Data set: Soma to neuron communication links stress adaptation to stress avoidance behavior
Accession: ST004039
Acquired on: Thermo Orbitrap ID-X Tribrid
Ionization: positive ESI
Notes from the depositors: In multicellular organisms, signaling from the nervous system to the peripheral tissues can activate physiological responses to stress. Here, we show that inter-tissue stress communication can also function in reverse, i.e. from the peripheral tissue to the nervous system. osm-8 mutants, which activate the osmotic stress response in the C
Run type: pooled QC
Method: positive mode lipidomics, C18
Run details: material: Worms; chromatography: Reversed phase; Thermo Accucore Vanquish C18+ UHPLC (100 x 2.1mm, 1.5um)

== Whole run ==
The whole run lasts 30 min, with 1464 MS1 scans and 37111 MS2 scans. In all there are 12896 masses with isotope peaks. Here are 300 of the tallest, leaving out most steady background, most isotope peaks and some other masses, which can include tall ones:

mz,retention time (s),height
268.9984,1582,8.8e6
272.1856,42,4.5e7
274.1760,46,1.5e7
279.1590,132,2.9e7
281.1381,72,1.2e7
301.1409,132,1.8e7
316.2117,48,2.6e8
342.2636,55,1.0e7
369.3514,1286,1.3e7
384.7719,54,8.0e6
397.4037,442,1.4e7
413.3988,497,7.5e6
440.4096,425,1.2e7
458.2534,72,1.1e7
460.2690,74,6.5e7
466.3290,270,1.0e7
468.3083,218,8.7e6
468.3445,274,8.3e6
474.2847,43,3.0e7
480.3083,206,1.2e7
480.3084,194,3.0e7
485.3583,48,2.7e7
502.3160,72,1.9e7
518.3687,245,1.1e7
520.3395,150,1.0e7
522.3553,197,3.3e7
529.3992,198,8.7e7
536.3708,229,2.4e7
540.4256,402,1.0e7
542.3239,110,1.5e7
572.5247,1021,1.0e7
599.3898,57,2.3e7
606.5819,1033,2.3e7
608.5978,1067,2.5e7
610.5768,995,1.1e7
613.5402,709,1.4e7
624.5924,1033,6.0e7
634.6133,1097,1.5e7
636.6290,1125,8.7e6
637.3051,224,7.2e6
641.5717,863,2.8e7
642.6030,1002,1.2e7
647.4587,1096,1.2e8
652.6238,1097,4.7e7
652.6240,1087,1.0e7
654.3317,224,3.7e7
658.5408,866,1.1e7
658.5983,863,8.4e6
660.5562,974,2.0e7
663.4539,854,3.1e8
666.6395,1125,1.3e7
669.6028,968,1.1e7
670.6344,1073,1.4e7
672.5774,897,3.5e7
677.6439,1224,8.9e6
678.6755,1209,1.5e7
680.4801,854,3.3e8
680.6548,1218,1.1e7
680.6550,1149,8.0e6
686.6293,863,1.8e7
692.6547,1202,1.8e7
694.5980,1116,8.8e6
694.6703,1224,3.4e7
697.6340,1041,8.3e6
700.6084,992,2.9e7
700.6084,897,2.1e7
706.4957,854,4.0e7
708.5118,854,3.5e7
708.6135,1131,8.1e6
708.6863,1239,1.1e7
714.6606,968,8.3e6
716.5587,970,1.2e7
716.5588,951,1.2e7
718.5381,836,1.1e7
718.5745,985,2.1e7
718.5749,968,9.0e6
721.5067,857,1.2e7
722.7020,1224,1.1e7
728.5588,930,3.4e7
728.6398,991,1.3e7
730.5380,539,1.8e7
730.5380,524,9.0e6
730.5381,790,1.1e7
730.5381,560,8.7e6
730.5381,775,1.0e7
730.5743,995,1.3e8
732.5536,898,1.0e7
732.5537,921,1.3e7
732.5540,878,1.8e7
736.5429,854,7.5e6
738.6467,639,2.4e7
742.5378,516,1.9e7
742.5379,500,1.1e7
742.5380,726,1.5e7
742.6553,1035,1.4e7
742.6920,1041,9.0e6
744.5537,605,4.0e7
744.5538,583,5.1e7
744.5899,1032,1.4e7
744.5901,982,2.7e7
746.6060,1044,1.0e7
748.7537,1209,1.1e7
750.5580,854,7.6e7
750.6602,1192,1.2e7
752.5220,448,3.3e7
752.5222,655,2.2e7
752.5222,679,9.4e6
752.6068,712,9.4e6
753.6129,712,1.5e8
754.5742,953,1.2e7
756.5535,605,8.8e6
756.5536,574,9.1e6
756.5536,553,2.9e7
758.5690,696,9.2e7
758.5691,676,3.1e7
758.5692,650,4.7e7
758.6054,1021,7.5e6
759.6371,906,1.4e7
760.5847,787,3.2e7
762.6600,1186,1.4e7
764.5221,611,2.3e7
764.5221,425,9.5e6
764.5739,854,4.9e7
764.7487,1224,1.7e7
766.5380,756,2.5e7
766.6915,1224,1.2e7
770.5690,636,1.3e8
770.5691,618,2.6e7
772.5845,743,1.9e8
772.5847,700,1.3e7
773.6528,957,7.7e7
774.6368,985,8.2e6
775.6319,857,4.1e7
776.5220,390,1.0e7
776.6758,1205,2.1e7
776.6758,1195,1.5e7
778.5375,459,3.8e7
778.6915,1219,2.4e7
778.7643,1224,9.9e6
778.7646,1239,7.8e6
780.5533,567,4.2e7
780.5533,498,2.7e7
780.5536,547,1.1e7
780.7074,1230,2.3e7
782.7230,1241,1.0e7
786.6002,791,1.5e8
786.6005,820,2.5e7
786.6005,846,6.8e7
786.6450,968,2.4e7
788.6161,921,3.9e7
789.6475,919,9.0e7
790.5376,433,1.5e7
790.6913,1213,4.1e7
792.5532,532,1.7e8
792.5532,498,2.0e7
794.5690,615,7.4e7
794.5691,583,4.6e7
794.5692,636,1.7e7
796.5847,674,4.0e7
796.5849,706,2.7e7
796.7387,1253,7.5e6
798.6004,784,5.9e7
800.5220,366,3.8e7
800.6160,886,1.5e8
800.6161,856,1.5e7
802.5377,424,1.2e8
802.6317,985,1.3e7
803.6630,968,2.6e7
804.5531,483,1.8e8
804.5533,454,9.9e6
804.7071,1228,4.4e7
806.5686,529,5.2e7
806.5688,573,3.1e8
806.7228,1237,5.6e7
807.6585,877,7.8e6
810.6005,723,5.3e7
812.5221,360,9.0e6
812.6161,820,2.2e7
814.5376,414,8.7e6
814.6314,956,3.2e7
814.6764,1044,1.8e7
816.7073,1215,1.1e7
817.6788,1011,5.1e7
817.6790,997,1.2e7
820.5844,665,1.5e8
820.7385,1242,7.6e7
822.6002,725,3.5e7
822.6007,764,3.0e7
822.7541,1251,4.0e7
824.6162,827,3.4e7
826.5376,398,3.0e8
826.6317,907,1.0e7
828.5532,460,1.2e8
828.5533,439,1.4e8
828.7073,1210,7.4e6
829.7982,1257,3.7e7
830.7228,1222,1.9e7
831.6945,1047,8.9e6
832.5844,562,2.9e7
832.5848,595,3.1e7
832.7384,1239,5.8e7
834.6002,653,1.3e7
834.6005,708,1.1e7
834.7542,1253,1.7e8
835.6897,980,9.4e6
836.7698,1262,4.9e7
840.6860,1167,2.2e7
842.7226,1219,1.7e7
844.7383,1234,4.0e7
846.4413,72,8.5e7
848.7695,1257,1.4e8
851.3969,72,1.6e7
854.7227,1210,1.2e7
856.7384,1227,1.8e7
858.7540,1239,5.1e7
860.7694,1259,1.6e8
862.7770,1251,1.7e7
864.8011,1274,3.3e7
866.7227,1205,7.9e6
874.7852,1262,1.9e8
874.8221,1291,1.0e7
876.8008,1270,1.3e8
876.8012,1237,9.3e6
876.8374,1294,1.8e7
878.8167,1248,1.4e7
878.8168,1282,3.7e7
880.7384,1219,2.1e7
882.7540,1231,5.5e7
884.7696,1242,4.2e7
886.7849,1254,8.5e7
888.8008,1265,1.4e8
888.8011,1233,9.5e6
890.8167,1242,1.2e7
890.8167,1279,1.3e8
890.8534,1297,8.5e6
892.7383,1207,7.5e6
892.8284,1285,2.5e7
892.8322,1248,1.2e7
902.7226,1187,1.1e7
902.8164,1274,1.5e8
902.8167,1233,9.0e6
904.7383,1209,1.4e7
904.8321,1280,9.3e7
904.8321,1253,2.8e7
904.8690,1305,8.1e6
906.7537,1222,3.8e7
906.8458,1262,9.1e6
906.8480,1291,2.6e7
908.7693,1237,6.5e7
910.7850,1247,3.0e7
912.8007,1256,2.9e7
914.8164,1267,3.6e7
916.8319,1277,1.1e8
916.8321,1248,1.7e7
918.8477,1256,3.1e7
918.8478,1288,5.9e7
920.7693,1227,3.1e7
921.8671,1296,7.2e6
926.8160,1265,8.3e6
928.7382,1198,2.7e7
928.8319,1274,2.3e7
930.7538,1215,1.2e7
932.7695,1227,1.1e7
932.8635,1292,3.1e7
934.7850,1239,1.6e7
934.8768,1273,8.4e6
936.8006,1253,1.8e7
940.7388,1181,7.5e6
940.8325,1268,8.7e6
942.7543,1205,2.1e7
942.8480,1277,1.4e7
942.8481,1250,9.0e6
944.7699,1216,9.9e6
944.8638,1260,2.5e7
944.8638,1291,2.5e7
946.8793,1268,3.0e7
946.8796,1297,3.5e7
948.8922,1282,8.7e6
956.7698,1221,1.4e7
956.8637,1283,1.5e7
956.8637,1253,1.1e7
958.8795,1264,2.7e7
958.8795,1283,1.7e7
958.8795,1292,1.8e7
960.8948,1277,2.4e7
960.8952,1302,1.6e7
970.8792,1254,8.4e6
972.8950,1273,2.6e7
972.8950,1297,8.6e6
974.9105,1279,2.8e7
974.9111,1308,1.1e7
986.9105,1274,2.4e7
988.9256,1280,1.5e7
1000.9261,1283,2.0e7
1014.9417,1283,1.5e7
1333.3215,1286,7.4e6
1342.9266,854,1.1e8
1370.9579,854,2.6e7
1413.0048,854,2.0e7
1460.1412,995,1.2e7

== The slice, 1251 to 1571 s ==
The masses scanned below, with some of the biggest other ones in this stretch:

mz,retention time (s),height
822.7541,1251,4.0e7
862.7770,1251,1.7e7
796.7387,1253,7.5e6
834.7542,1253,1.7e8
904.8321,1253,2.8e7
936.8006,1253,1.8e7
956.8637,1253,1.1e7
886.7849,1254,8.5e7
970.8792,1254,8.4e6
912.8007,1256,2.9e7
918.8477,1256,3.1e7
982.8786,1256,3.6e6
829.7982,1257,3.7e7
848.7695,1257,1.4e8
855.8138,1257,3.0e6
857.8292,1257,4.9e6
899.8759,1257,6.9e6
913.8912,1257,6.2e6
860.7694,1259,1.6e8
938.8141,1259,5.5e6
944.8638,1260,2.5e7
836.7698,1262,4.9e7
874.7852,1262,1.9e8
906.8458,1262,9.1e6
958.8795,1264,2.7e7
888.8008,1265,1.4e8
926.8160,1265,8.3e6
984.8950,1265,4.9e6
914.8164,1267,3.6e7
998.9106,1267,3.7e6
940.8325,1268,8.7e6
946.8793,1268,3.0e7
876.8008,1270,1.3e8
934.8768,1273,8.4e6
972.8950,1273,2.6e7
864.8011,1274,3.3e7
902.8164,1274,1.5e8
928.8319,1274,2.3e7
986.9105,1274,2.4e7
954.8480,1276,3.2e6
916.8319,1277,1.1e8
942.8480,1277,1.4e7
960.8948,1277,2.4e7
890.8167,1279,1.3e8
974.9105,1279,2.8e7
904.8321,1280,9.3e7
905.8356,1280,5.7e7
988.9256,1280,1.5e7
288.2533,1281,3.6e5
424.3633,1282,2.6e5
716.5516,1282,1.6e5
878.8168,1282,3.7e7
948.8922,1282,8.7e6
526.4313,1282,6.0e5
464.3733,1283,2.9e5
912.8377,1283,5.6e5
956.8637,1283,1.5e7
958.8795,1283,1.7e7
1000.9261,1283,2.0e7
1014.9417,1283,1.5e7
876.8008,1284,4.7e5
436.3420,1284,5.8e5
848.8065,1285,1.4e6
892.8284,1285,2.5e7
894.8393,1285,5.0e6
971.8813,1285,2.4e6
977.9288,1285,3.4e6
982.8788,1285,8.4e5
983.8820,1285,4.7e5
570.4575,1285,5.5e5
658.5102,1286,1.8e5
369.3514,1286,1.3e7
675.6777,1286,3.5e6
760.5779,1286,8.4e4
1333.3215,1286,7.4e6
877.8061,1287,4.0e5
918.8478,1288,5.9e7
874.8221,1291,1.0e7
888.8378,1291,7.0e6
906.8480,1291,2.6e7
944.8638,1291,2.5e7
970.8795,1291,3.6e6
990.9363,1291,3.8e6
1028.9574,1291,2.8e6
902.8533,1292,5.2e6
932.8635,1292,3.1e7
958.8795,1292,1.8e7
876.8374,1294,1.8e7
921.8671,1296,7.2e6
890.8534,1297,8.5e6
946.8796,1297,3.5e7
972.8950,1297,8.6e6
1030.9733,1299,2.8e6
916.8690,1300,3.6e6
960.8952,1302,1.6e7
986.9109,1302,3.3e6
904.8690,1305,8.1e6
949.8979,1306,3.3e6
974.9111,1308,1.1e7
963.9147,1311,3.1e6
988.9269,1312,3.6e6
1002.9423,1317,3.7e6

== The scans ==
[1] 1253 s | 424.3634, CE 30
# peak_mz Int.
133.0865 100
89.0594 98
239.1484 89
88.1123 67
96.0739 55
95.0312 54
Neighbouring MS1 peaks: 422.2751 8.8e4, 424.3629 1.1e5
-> Composition C22H50NO6+; not identified further. Likely class: Organooxygen compounds.
Peak formulas, by exact mass: 239.1484: C10H23O6+

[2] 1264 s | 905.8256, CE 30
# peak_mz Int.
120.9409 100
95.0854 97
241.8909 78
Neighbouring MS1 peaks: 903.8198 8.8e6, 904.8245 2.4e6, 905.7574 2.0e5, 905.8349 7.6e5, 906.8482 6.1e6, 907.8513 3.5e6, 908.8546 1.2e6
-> Ion formula probably C56H109N2O6+. This ion alone may not settle the call.

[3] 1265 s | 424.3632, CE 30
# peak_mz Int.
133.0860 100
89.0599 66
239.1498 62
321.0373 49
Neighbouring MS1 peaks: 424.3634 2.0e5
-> Tentatively Laureth-5, CCCCCCCCCCCCOCCOCCOCCOCCOCCO or a related isomer (C22H46O6, [M+NH4]+). Likely class: Organooxygen compounds.

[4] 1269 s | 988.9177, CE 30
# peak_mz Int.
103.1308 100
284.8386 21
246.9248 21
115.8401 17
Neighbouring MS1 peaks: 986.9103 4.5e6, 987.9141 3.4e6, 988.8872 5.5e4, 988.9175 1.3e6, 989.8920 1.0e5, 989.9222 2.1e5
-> Ion formula probably C63H120NO6+. The selected precursor is its M+2 isotope peak.

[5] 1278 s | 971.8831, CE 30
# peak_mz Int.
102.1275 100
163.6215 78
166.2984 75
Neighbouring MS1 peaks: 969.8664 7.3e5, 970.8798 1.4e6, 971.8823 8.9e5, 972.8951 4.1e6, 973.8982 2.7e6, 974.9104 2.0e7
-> Composition C62H116NO6+; not identified further. The selected precursor is its M+1 isotope peak.

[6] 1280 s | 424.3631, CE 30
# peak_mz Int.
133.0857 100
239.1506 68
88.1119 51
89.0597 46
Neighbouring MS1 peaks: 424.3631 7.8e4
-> Composition C22H50NO6+; not identified further. Likely class: Organooxygen compounds.

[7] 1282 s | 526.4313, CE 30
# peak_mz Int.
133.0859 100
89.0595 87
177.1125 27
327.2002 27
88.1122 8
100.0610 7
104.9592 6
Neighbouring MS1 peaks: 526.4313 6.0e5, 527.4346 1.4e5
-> Likely formula C27H56O8 ([M+NH4]+, ion C27H60NO8+). Likely class: Organooxygen compounds.
Possible structures for C27H56O8 [M+NH4]+ (probability): CCCCCCCCCCCCCOCCOCCOCCOCCOCCOCCOCCO: 19%; CCCCCCCCCCCC(C)OCCOCCOCCOCCOCCOCCOCCO (in silico): 10%; something else: 71%
Peak formulas, by exact mass: 327.2002: C14H31O8+

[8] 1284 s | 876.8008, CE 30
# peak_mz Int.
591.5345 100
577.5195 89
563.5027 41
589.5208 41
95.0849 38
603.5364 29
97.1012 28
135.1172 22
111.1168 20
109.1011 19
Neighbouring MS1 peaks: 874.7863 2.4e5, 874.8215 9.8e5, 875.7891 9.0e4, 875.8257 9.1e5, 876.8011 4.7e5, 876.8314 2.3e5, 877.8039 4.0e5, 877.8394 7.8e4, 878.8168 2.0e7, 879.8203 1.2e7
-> triacylglycerol; TG 52:2; C55H102O6; [M+NH4]+.
Peak formulas, by exact mass: 95.0849: C7H11+; 97.1012: C7H13+; 109.1011: C8H13+; 111.1168: C8H15+; 135.1172: C10H15+; 563.5027: C36H67O4+; 577.5195: C37H69O4+; 591.5345: C38H71O4+

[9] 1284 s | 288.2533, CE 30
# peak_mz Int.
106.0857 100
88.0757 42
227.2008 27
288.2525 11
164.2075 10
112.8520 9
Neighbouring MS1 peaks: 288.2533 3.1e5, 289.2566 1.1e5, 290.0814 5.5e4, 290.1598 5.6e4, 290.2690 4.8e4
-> [M+H]+ of C16H33NO3: Lauryl diethanolamide, CCCCCCCCCCCC(=O)N(CCO)CCO, or an isomer much like it.
Possible structures for C16H33NO3 [M+H]+ (probability): Lauryl diethanolamide, CCCCCCCCCCCC(=O)N(CCO)CCO: 16%; something else: 84%
Peak formulas, by exact mass: 88.0757: C4H10NO+; 106.0857: C4H12NO2+; 227.2008: C14H27O2+ (loss of C2H7NO); 288.2525: precursor

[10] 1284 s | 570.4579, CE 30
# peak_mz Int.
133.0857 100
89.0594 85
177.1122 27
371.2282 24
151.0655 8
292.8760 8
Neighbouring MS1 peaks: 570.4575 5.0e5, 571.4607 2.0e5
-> Likely formula C29H60O9 ([M+NH4]+, ion C29H64NO9+).
Possible structures for C29H60O9 [M+NH4]+ (probability): CCCCCCCCCCCC(C)OCCOCCOCCOCCOCCOCCOCCOCCO: 26%; CCCCCCCCCCCCCOCCOCCOCCOCCOCCOCCOCCOCCO: 14%; CCCCCCCCCCC(CC)OCCOCCOCCOCCOCCOCCOCCOCCO (in silico): 4%; CCCCCCC(CCCCCC)OCCOCCOCCOCCOCCOCCOCCOCCO (in silico): 3%; something else: 53%
Peak formulas, by exact mass: 89.0594: C4H9O2+; 133.0857: C6H13O3+; 177.1122: C8H17O4+

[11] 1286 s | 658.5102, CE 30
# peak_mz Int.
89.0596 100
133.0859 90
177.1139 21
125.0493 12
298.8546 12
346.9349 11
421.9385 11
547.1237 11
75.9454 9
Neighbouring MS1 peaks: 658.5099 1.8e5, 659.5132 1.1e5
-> Composition C33H72NO11+; not identified further. Likely class: Organooxygen compounds.
Peak formulas, by exact mass: 89.0596: C4H9O2+; 133.0859: C6H13O3+; 177.1139: C11H15NO+•

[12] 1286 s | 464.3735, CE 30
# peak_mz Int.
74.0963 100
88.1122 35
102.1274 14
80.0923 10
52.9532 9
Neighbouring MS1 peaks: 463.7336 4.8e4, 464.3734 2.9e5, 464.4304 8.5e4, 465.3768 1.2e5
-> Composition C28H50NO4+; not identified further.
Peak formulas, by exact mass: 74.0963: C4H12N+; 88.1122: C5H14N+; 102.1274: C6H16N+

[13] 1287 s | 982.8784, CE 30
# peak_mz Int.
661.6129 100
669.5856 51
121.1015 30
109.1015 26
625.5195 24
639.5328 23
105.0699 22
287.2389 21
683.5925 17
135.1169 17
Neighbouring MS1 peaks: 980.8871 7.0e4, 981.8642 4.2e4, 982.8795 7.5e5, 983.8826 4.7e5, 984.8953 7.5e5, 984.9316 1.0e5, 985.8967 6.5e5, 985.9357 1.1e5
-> Likely formula C63H112O6 ([M+NH4]+, ion C63H116NO6+). Likely class: Glycerolipids.
Peak formulas, by exact mass: 105.0699: C8H9+; 109.1015: C8H13+; 121.1015: C9H13+; 135.1169: C10H15+; 625.5195: C41H69O4+; 639.5328: C42H71O4+; 661.6129: C43H81O4+

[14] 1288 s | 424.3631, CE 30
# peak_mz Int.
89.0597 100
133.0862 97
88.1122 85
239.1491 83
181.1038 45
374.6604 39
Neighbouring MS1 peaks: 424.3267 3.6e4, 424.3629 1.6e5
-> Composition C22H50NO6+; not identified further. Likely class: Organooxygen compounds.
Peak formulas, by exact mass: 239.1491: C10H23O6+

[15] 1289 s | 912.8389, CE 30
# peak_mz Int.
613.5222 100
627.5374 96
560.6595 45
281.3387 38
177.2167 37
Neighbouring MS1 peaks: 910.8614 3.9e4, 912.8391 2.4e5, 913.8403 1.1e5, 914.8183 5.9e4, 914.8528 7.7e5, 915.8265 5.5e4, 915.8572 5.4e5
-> Ion formula probably C59H110NO5+. A better scan would help confirm this.

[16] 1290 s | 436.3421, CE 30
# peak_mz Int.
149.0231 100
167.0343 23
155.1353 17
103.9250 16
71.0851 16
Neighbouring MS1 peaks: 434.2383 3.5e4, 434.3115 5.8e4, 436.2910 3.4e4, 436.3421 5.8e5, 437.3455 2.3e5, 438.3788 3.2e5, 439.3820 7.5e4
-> Composition C26H46NO4+; not identified further. Likely class: Benzene and substituted derivatives.
Possible structures for C26H42O4 [M+NH4]+ (probability): Dinonyl phthalate, CCCCCCCCCOC(=O)c1ccccc1C(=O)OCCCCCCCCC: 18%; Octyl decyl phthalate, CCCCCCCCCCOC(=O)c1ccccc1C(=O)OCCCCCCCC: 6%; 2-octadecoxycarbonylbenzoic acid, CCCCCCCCCCCCCCCCCCOC(=O)c1ccccc1C(=O)O: 6%; something else: 70%
Peak formulas, by exact mass: 71.0851: C5H11+; 149.0231: C8H5O3+; 167.0343: C8H7O4+

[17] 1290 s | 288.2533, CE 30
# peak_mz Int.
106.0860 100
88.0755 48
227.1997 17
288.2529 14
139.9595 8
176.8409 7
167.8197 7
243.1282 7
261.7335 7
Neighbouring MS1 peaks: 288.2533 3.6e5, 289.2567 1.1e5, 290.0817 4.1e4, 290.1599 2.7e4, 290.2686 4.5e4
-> [M+H]+ of C16H33NO3: Lauryl diethanolamide, CCCCCCCCCCCC(=O)N(CCO)CCO, or an isomer much like it. Likely class: Fatty Acyls.
Possible structures for C16H33NO3 [M+H]+ (probability): Lauryl diethanolamide, CCCCCCCCCCCC(=O)N(CCO)CCO: 16%; something else: 84%
Peak formulas, by exact mass: 88.0755: C4H10NO+; 106.0860: C4H12NO2+; 227.1997: C14H27O2+ (loss of C2H7NO); 288.2529: precursor

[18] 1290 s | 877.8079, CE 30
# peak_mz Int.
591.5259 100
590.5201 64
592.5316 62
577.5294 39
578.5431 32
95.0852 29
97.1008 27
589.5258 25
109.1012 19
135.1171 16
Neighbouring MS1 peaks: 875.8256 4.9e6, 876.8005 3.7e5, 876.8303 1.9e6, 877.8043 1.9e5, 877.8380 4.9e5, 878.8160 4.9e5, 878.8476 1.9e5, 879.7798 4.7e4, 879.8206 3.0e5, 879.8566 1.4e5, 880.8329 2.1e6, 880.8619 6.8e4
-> Ion formula probably C55H106NO6+. The selected precursor is its M+1 isotope peak. The spectrum may be mixed.

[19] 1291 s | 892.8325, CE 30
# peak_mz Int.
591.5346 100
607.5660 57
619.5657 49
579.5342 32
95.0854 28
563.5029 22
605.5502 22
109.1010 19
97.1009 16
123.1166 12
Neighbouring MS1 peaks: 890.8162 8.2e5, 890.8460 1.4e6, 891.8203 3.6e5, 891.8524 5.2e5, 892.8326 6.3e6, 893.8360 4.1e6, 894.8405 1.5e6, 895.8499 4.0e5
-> Lipid: TG 53:1 (C56H106O6, [M+NH4]+).
Peak formulas, by exact mass: 95.0854: C7H11+; 97.1009: C7H13+; 109.1010: C8H13+; 123.1166: C9H15+; 563.5029: C36H67O4+; 579.5342: C37H71O4+; 591.5346: C38H71O4+; 605.5502: C39H73O4+; 607.5660: C39H75O4+; 619.5657: C40H75O4+

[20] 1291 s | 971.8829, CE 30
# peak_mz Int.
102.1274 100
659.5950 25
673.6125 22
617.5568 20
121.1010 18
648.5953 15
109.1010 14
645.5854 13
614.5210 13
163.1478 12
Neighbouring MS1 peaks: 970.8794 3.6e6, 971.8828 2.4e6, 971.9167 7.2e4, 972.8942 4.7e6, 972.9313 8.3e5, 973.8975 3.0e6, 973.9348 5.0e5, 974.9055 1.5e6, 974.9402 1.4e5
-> Composition C62H116NO6+; not identified further. The selected precursor is its M+1 isotope peak.

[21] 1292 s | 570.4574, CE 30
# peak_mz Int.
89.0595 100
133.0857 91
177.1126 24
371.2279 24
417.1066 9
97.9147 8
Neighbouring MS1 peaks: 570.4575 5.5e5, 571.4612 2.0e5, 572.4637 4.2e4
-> Likely formula C29H60O9 ([M+NH4]+, ion C29H64NO9+). Likely class: Organooxygen compounds.
Possible structures for C29H60O9 [M+NH4]+ (probability): CCCCCCCCCCCC(C)OCCOCCOCCOCCOCCOCCOCCOCCO: 26%; CCCCCCCCCCCCCOCCOCCOCCOCCOCCOCCOCCOCCO: 14%; CCCCCCCCCCC(CC)OCCOCCOCCOCCOCCOCCOCCOCCO (in silico): 4%; CCCCCCC(CCCCCC)OCCOCCOCCOCCOCCOCCOCCOCCO (in silico): 3%; something else: 53%
Peak formulas, by exact mass: 89.0595: C4H9O2+; 133.0857: C6H13O3+; 177.1126: C8H17O4+; 371.2279: C16H35O9+

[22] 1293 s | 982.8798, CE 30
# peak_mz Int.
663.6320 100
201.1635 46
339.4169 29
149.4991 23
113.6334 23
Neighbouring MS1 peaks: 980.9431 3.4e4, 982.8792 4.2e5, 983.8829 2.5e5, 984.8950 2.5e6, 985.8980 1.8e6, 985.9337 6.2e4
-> Ion formula probably C63H116NO6+.
Peak formulas, by exact mass: 201.1635: C15H21+; 663.6320: C46H81NO+•

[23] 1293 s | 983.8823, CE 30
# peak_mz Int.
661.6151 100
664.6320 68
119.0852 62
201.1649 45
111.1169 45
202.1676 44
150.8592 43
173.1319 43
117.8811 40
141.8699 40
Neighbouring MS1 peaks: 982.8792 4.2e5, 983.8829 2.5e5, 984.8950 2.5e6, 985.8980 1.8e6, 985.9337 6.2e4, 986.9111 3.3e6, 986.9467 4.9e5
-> Ion formula probably C63H116NO6+. The selected precursor is its M+1 isotope peak.

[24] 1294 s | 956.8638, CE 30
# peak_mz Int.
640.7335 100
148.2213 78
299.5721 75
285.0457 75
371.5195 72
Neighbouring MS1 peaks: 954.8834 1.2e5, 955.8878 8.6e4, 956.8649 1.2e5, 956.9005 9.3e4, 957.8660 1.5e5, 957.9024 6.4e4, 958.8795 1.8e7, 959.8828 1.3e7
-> Ion formula probably C61H114NO6+. A better scan would help confirm this. Some main peaks are unassigned, so the spectrum may be mixed.

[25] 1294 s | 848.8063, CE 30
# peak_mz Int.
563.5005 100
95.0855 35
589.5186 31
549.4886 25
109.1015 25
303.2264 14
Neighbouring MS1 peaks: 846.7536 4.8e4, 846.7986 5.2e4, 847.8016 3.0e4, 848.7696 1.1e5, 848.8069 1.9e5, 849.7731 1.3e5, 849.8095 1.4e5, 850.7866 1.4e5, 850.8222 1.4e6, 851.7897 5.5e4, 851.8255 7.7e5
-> Ion formula probably C54H106NO5+.

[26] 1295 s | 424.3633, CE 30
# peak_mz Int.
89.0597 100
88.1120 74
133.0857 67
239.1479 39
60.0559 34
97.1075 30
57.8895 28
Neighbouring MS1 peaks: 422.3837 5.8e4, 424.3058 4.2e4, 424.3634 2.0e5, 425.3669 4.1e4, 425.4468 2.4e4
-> Composition C22H50NO6+; not identified further. Likely class: Organooxygen compounds.
Peak formulas, by exact mass: 239.1479: C10H23O6+

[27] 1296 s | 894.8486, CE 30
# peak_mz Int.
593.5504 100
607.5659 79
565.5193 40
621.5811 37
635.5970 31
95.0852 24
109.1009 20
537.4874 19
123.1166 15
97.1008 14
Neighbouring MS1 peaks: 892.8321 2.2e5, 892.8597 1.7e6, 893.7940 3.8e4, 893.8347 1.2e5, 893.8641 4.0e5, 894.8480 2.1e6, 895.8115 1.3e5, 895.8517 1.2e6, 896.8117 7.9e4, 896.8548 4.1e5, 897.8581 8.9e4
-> Lipid: TG 53:0 (C56H108O6, [M+NH4]+).
Peak formulas, by exact mass: 95.0852: C7H11+; 97.1008: C7H13+; 109.1009: C8H13+; 123.1166: C9H15+; 537.4874: C34H65O4+; 565.5193: C36H69O4+; 593.5504: C38H73O4+; 607.5659: C39H75O4+; 621.5811: C40H77O4+; 635.5970: C41H79O4+

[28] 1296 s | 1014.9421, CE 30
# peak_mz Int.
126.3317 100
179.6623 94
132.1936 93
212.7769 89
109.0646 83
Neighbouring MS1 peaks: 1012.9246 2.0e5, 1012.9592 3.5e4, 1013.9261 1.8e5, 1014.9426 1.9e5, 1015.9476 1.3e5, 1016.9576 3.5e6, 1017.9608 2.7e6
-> Ion formula probably C65H124NO6+. A better scan would help confirm this. Some main peaks are unassigned, so the spectrum may be mixed.

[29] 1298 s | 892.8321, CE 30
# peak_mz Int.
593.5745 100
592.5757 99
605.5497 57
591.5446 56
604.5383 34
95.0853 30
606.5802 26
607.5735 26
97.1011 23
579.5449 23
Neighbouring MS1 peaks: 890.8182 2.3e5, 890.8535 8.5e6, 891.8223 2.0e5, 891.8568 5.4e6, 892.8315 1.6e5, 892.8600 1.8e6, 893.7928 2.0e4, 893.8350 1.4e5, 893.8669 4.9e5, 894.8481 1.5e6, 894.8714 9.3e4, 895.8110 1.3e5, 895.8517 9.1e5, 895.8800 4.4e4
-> Composition C56H110NO6+; not identified further. Likely class: Glycerolipids.
Peak formulas, by exact mass: 95.0853: C7H11+; 97.1011: C7H13+; 605.5497: C39H73O4+; 606.5802: C39H76NO3+

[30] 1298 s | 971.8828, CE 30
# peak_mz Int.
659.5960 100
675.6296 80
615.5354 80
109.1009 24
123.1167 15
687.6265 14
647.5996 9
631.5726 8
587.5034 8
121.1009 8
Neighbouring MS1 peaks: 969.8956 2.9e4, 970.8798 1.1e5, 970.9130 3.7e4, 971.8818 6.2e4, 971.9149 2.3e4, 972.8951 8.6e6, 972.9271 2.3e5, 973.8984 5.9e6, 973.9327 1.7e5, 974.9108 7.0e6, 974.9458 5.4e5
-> Ion formula probably C62H116NO6+.

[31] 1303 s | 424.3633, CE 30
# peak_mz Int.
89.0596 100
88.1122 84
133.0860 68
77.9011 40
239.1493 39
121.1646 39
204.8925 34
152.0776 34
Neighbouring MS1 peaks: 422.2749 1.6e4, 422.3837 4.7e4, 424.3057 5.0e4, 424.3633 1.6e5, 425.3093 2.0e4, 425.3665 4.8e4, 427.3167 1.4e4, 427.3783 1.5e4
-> Composition C22H50NO6+; not identified further. Likely class: Organooxygen compounds.
Peak formulas, by exact mass: 239.1493: C10H23O6+

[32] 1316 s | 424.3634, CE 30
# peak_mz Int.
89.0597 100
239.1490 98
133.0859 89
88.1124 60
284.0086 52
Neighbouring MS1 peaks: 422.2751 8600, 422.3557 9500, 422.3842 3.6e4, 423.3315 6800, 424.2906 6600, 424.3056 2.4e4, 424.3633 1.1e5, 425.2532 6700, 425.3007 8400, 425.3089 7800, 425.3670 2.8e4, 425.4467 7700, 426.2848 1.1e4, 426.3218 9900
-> Composition C22H50NO6+; not identified further. Likely class: Organooxygen compounds.
Peak formulas, by exact mass: 239.1490: C10H23O6+

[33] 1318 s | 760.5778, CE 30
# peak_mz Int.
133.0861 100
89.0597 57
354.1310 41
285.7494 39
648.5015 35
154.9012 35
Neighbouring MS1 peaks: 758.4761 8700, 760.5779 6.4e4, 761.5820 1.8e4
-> Ion formula probably C38H82NO13+.
Peak formulas, by exact mass: 89.0597: C4H9O2+; 133.0861: C6H13O3+; 648.5015: C35H70NO9+

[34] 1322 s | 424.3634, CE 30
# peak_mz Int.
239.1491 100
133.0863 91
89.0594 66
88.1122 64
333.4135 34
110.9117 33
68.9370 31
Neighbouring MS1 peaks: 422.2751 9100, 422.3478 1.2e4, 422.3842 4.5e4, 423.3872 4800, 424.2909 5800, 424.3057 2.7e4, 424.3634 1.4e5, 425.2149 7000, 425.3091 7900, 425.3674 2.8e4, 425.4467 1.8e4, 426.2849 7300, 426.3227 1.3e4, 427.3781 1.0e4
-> Composition C22H50NO6+; not identified further. Likely class: Organooxygen compounds.
Peak formulas, by exact mass: 239.1491: C10H23O6+

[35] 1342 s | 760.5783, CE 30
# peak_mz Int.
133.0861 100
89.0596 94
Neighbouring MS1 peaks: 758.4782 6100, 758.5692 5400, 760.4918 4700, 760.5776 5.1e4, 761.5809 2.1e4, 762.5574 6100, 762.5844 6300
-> Ion formula probably C38H82NO13+.
Possible structures for C38H78O13 [M+NH4]+ (probability): CCCCCCCCCCCCCCOCCOCCOCCOCCOCCOCCOCCOCCOCCOCCOCCOCCO: 10%; CCCCCCCCCCCCOCCOCCOCCOCCOCCOCCOCCOCCOCCOCCOCCOCCOCC: 4%; something else: 86%
Peak formulas, by exact mass: 89.0596: C4H9O2+; 133.0861: C6H13O3+

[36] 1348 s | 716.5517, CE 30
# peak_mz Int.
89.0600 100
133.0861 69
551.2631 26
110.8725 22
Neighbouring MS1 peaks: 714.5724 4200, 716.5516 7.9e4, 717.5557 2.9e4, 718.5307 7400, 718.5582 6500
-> Likely formula C36H74O12 ([M+NH4]+, ion C36H78NO12+).
Peak formulas, by exact mass: 89.0600: C4H9O2+; 133.0861: C6H13O3+

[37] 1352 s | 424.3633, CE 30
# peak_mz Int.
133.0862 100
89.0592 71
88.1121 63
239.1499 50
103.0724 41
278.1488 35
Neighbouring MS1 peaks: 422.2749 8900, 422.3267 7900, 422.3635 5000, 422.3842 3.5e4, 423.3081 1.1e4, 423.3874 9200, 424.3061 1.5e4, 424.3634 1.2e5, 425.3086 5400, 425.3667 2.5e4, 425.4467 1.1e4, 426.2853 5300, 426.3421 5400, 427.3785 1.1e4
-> Composition C22H50NO6+; not identified further. Likely class: Organooxygen compounds.

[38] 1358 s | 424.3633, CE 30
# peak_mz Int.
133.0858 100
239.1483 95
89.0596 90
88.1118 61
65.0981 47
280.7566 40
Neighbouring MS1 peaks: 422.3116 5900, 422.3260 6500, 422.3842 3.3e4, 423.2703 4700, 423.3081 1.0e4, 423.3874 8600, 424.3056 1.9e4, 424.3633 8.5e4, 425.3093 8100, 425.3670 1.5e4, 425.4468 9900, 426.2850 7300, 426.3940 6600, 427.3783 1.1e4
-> Composition C22H50NO6+; not identified further. Likely class: Organooxygen compounds.
Peak formulas, by exact mass: 239.1483: C10H23O6+

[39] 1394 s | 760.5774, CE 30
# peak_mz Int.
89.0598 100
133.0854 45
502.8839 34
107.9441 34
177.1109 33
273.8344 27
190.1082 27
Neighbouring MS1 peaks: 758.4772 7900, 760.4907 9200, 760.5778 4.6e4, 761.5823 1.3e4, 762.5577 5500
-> Ion formula probably C38H82NO13+. A better scan would help confirm this.
Possible structures for C38H78O13 [M+NH4]+ (probability): CCCCCCCCCCCCCCOCCOCCOCCOCCOCCOCCOCCOCCOCCOCCOCCOCCO: 11%; CCCCCCCOCCOCCOCCOCCOCCOCCOCCOCCOCCOCCOCCOCCOCCCCCCC: 3%; CCCCCCCCOCCOCCOCCOCCOCCOCCOCCOCCOCCOCCOCCOCCOCCCCCC: 3%; something else: 83%
Peak formulas, by exact mass: 89.0598: C4H9O2+; 133.0854: C6H13O3+; 177.1109: C8H17O4+

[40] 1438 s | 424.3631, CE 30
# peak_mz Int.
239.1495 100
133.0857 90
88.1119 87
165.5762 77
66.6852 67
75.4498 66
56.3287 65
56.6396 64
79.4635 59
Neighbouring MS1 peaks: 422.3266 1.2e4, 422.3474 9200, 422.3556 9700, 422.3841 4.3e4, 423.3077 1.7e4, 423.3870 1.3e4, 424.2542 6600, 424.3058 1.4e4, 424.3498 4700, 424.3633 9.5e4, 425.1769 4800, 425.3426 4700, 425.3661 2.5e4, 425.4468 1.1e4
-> Ion formula probably C22H50NO6+. Some main peaks are unassigned, so the spectrum may be mixed.

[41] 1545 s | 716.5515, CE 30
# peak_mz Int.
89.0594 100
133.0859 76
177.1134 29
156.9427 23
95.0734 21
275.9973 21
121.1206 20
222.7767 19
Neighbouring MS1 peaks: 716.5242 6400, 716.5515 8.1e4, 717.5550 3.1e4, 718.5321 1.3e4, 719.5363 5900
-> Composition C36H78NO12+; not identified further. Likely class: Organooxygen compounds.
Peak formulas, by exact mass: 89.0594: C4H9O2+; 133.0859: C6H13O3+

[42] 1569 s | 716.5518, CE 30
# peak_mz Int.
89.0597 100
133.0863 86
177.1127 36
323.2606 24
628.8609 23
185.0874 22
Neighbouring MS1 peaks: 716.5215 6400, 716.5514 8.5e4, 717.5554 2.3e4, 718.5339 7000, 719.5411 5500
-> Composition C36H78NO12+; not identified further. Likely class: Organooxygen compounds.
Peak formulas, by exact mass: 89.0597: C4H9O2+; 133.0863: C6H13O3+; 177.1127: C8H17O4+; 323.2606: C23H33N+•

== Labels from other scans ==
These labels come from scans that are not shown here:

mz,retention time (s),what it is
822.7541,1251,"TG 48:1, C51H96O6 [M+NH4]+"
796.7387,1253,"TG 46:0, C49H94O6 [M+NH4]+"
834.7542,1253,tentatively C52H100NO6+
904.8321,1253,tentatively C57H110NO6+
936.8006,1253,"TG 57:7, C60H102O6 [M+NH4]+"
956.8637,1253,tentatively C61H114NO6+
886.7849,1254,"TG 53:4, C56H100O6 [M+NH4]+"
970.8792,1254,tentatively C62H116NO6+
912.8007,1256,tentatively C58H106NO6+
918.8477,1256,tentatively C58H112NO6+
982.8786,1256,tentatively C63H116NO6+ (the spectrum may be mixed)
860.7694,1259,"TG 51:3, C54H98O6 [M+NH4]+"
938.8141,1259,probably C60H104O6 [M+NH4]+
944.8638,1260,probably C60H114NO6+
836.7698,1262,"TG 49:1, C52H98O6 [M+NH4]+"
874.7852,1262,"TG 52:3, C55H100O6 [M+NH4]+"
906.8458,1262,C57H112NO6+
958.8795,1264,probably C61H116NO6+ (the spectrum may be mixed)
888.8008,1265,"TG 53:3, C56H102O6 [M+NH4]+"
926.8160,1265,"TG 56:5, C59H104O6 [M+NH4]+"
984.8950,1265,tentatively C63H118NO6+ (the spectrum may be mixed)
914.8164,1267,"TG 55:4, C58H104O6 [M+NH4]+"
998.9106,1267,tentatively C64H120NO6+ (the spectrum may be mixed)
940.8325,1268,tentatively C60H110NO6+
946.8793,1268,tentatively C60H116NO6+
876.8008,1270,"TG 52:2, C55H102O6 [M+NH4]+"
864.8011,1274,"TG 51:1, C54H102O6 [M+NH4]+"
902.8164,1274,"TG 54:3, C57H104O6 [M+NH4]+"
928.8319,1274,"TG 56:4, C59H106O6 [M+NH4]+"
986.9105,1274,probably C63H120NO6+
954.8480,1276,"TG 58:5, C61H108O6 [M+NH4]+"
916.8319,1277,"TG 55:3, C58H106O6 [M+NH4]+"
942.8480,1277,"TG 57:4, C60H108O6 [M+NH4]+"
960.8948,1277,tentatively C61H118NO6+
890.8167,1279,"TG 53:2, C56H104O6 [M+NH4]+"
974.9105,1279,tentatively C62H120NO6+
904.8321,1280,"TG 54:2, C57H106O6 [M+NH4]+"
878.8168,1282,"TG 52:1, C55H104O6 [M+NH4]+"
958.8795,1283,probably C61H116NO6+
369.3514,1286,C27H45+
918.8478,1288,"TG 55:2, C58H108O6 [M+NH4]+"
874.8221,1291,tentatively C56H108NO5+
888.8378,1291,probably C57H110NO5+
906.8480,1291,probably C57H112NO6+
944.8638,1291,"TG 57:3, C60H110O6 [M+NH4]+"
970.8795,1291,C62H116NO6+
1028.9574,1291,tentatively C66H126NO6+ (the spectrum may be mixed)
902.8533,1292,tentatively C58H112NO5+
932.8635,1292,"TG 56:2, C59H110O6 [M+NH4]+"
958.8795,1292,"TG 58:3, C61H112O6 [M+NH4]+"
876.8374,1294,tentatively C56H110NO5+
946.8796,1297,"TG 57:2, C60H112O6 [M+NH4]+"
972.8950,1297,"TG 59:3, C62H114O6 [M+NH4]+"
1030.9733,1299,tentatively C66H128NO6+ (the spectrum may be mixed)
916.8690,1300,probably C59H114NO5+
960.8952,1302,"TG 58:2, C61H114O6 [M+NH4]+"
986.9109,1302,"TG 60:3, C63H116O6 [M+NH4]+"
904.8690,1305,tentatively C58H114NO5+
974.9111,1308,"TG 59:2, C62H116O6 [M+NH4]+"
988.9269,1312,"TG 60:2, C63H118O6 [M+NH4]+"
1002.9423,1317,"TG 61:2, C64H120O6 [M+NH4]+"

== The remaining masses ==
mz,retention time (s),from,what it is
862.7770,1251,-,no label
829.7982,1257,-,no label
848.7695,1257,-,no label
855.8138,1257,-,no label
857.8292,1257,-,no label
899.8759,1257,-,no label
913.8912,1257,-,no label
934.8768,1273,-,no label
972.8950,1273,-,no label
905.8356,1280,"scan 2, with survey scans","probably an isotope peak of 904.8321, and not the ion that its scan alone suggests"
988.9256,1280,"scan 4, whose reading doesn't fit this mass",no label
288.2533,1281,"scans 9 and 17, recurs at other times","Lauryl diethanolamide or an isomer, C16H33NO3 [M+H]+, usually a lab contaminant (perhaps background, or a peak's tail)"
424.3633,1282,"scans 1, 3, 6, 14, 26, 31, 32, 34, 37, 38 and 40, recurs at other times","tentatively Laureth-5 or an isomer, C22H46O6 [M+NH4]+, usually a lab contaminant (perhaps background, or a peak's tail)"
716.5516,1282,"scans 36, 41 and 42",probably C36H74O12 [M+NH4]+
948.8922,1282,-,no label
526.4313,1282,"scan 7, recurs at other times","probably C27H56O8 [M+NH4]+ (perhaps background, or a peak's tail)"
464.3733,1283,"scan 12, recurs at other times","C28H50NO4+ (perhaps background, or a peak's tail)"
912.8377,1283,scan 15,tentatively C59H110NO5+
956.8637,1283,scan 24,tentatively C61H114NO6+ (the spectrum may be mixed)
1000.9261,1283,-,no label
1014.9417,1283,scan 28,tentatively C65H124NO6+ (the spectrum may be mixed)
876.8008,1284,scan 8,"TG 52:2, C55H102O6 [M+NH4]+"
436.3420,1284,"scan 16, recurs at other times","C26H46NO4+ (perhaps background, or a peak's tail)"
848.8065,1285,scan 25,tentatively C54H106NO5+
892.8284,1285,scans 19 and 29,"TG 53:1, C56H106O6 [M+NH4]+"
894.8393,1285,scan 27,"TG 53:0, C56H108O6 [M+NH4]+"
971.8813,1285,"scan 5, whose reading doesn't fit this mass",no label
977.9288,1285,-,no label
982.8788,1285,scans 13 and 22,probably C63H112O6 [M+NH4]+
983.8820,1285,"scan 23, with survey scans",probably an isotope peak of 982.8788
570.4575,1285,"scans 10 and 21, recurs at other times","probably C29H60O9 [M+NH4]+ (perhaps background, or a peak's tail)"
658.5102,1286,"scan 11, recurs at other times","C33H72NO11+ (perhaps background, or a peak's tail)"
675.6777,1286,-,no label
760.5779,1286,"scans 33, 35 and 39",tentatively C38H82NO13+
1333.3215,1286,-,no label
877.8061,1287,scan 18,perhaps an isotope peak of C55H106NO6+
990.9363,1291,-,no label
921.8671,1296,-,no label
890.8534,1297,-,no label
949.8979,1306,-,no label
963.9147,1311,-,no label